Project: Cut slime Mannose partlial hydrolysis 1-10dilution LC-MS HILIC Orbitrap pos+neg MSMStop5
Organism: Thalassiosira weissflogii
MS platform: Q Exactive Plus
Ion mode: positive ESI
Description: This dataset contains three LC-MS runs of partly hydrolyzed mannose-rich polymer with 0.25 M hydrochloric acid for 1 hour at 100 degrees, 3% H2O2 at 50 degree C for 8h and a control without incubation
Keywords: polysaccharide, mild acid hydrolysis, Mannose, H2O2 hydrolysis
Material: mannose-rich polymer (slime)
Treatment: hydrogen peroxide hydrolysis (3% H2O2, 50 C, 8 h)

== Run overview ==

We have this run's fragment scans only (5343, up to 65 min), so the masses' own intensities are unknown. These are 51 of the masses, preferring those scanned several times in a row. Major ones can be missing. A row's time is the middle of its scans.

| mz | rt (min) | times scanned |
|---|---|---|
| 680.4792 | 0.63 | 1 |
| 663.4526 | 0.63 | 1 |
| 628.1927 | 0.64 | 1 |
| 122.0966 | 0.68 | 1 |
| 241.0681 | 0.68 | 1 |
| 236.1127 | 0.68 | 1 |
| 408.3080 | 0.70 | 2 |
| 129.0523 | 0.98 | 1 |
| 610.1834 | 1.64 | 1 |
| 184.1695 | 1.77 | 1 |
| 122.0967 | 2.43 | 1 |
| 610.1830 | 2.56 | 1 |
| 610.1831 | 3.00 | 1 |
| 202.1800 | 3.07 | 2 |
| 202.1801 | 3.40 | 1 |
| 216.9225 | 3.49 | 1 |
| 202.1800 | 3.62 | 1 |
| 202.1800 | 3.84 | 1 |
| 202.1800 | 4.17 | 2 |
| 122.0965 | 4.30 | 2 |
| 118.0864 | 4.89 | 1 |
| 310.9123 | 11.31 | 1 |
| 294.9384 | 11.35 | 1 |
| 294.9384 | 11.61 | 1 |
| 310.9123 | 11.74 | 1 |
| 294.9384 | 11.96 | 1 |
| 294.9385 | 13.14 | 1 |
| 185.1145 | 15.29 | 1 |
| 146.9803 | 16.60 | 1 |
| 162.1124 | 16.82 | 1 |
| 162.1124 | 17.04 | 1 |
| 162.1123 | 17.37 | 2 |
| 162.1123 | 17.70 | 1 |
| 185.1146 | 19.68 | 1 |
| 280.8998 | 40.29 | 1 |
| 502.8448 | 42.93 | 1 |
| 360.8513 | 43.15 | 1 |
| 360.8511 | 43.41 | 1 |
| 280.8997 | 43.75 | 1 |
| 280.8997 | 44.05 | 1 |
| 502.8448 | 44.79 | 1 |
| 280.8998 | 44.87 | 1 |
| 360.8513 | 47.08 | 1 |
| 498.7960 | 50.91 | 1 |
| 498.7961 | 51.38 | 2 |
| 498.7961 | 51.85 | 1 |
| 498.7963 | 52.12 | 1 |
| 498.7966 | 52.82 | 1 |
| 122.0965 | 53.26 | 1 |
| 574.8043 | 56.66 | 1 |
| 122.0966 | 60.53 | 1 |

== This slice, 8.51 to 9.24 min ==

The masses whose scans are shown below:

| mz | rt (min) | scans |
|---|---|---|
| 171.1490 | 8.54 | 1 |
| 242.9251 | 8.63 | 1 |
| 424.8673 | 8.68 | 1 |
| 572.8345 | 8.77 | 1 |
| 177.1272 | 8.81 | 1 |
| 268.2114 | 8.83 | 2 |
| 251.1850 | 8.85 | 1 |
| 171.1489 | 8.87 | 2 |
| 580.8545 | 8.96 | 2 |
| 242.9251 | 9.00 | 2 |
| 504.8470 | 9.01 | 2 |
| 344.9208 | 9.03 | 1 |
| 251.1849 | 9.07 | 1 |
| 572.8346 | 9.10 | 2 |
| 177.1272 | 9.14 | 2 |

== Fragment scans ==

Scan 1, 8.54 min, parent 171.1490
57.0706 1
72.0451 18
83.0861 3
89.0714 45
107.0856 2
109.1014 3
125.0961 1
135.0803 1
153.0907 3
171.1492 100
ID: [M+H]+ of C9H18N2O; best candidate, uncertain: 3-Cyclohexyl-1,1-dimethylurea, CN(C)C(=O)NC1CCCCC1. Estimated probability 0.65.
Structure candidates for C9H18N2O [M+H]+, most likely first: 0.65 3-Cyclohexyl-1,1-dimethylurea, CN(C)C(=O)NC1CCCCC1 | 0.35 none of these
Peaks: 72.0451 C3H6NO+ loss of C6H13N | 83.0861 C6H11+ loss of C3H8N2O | 89.0714 C3H9N2O+ loss of C6H10 | 107.0856 C8H11+ | 109.1014 C8H13+ loss of CH6N2O | 171.1492 C9H19N2O+ precursor

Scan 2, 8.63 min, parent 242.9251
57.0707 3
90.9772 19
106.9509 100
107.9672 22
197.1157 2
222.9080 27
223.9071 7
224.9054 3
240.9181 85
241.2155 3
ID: Reads as inorganic or metal-containing ion. Estimated probability 0.80.

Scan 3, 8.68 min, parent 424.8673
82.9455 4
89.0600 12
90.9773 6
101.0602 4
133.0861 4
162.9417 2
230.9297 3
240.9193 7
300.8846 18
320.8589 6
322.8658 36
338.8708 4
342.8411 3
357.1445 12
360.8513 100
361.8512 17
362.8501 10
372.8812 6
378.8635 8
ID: Reads as inorganic or metal-containing ion. Estimated probability 0.80.

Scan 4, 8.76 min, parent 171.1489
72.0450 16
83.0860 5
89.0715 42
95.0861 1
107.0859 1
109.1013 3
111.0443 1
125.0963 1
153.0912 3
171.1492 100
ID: [M+H]+ of C9H18N2O; best candidate, uncertain: 3-Cyclohexyl-1,1-dimethylurea, CN(C)C(=O)NC1CCCCC1. Estimated probability 0.65.
Structure candidates for C9H18N2O [M+H]+, most likely first: 0.65 3-Cyclohexyl-1,1-dimethylurea, CN(C)C(=O)NC1CCCCC1 | 0.35 none of these
Peaks: 72.0450 C3H6NO+ loss of C6H13N | 83.0860 C6H11+ loss of C3H8N2O | 89.0715 C3H9N2O+ loss of C6H10 | 109.1013 C8H13+ loss of CH6N2O | 171.1492 C9H19N2O+ precursor

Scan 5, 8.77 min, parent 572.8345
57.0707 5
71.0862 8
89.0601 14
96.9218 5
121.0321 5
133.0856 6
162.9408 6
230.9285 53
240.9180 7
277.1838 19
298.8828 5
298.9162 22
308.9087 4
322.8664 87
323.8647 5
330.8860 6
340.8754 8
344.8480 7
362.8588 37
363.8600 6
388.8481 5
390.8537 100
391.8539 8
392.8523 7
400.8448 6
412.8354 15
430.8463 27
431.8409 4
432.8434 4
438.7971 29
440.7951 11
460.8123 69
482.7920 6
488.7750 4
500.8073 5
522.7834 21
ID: Reads as inorganic or metal-containing ion. Estimated probability 0.80.

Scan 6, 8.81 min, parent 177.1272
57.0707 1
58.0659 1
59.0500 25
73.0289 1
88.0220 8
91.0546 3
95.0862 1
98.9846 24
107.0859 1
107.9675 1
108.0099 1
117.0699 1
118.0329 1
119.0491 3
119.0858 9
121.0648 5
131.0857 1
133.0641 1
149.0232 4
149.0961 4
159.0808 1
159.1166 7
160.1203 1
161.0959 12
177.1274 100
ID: Ion C12H17O+, likely [M+H]+ of C12H16O; structure open. Estimated probability 0.89.
Peaks: 59.0500 C3H7O+ loss of C9H10 | 91.0546 C7H7+ loss of C5H10O | 119.0491 C8H7O+ loss of C4H10 | 119.0858 C9H11+ loss of C3H6O | 121.0648 C8H9O+ loss of C4H8 | 131.0857 C10H11+ loss of C2H6O | 149.0961 C10H13O+ loss of C2H4 | 159.1166 C12H15+ loss of H2O | 161.0959 C11H13O+ loss of CH4 | 177.1274 C12H17O+ precursor

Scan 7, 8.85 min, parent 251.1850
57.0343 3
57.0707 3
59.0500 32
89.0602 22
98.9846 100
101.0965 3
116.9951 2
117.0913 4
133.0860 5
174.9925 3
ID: The ion is C12H27O5+. Some main peaks are unassigned, so the spectrum may be mixed.

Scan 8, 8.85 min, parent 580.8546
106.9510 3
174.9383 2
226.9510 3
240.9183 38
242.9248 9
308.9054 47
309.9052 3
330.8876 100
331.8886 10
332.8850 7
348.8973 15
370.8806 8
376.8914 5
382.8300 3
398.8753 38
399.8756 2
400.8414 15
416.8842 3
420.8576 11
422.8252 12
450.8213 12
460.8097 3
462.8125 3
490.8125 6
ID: Reads as inorganic or metal-containing ion. Estimated probability 0.80.

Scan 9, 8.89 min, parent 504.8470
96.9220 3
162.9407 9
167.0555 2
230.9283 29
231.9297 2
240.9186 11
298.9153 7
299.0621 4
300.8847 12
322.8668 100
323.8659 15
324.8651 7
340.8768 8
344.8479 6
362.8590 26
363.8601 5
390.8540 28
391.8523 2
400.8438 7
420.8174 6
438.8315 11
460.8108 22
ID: Reads as inorganic or metal-containing ion. Estimated probability 0.80.

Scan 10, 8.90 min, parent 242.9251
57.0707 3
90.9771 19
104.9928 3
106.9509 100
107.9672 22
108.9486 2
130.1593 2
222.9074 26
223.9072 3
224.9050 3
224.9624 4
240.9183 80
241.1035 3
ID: Reads as inorganic or metal-containing ion. Estimated probability 0.80.

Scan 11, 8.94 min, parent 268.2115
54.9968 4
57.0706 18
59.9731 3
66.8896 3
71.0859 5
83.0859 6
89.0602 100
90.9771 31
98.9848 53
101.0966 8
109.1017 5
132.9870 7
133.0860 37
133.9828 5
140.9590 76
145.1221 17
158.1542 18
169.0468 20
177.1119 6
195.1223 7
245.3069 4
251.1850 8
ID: [M+NH4]+ of C12H26O5; probably Tetraethyleneglycol monobutyl ether, CCCCOCCOCCOCCOCCO or a near isomer. Estimated probability 0.88.
Structure candidates for C12H26O5 [M+NH4]+, most likely first: 0.42 Tetraethyleneglycol monobutyl ether, CCCCOCCOCCOCCOCCO | 0.58 none of these
Peaks: 57.0706 C4H9+ | 71.0859 C5H11+ | 83.0859 C6H11+ | 89.0602 C4H9O2+ | 101.0966 C6H13O+ | 109.1017 C8H13+ | 133.0860 C6H13O3+ | 145.1221 C8H17O2+ | 158.1542 C9H20NO+ | 195.1223 C8H19O5+ loss of C4H11N | 251.1850 C12H27O5+ loss of NH3

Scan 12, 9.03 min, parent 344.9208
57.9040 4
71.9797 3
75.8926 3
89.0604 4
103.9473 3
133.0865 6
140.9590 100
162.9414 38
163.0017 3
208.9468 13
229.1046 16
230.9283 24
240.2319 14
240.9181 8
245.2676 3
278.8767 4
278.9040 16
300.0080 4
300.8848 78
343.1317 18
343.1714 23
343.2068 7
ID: Reads as inorganic or metal-containing ion. Estimated probability 0.80.

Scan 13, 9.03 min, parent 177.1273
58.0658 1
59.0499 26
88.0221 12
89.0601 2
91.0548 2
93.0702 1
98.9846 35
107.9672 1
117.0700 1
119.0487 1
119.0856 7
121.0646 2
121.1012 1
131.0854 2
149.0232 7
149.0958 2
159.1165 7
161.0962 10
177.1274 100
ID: Ion C12H17O+, likely [M+H]+ of C12H16O; structure open.

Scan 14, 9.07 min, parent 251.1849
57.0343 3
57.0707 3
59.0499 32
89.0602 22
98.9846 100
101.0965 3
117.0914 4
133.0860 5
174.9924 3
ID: The ion is C12H27O5+. Some main peaks are unassigned, so the spectrum may be mixed.

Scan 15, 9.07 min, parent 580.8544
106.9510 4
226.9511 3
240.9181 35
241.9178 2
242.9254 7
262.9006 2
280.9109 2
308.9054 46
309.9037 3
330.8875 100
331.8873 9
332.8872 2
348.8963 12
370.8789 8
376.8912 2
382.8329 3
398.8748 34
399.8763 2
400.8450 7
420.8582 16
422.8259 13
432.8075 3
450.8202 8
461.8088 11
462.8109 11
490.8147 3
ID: Reads as inorganic or metal-containing ion. Estimated probability 0.80.

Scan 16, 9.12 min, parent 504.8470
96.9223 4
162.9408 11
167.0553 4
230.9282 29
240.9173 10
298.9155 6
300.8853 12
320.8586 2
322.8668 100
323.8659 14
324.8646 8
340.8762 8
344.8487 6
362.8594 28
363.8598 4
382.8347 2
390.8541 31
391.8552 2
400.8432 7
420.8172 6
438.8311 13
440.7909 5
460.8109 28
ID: Reads as inorganic or metal-containing ion. Estimated probability 0.80.

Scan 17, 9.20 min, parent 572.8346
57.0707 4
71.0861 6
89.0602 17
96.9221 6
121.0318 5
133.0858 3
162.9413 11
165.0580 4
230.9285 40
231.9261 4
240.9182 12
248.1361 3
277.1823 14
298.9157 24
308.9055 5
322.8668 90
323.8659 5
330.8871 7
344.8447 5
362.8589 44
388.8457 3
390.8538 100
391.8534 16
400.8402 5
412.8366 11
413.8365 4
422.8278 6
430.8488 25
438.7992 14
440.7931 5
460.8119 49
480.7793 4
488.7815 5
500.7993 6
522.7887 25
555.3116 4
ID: Reads as inorganic or metal-containing ion. Estimated probability 0.80.

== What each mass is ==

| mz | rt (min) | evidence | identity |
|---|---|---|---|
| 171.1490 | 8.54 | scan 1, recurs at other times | tentatively 3-Cyclohexyl-1,1-dimethylurea, C9H18N2O [M+H]+ (perhaps background, or a peak's tail) |
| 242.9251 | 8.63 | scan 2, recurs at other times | probably an inorganic or metal-containing ion (perhaps background, or a peak's tail) |
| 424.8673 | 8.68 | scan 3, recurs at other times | probably an inorganic or metal-containing ion (perhaps background, or a peak's tail) |
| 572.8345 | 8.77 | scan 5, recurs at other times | probably an inorganic or metal-containing ion (perhaps background, or a peak's tail) |
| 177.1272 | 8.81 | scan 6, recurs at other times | probably C12H16O [M+H]+ (perhaps background, or a peak's tail) |
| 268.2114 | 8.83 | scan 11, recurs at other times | likely Tetraethyleneglycol monobutyl ether or an isomer, C12H26O5 [M+NH4]+, usually a lab contaminant (perhaps background, or a peak's tail) |
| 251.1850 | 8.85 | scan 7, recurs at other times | probably C12H27O5+ (the spectrum may be mixed) (perhaps background, or a peak's tail) |
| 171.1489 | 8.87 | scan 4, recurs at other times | tentatively 3-Cyclohexyl-1,1-dimethylurea, C9H18N2O [M+H]+ (perhaps background, or a peak's tail) |
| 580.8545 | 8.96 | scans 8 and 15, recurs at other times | probably an inorganic or metal-containing ion (perhaps background, or a peak's tail) |
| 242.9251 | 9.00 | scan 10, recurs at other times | probably an inorganic or metal-containing ion (perhaps background, or a peak's tail) |
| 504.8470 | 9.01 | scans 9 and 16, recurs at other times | probably an inorganic or metal-containing ion (perhaps background, or a peak's tail) |
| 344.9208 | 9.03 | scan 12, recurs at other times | probably an inorganic or metal-containing ion (perhaps background, or a peak's tail) |
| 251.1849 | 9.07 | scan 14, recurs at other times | probably C12H27O5+ (the spectrum may be mixed) (perhaps background, or a peak's tail) |
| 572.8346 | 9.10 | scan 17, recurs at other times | probably an inorganic or metal-containing ion (perhaps background, or a peak's tail) |
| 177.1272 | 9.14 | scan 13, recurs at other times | probably C12H16O [M+H]+ (perhaps background, or a peak's tail) |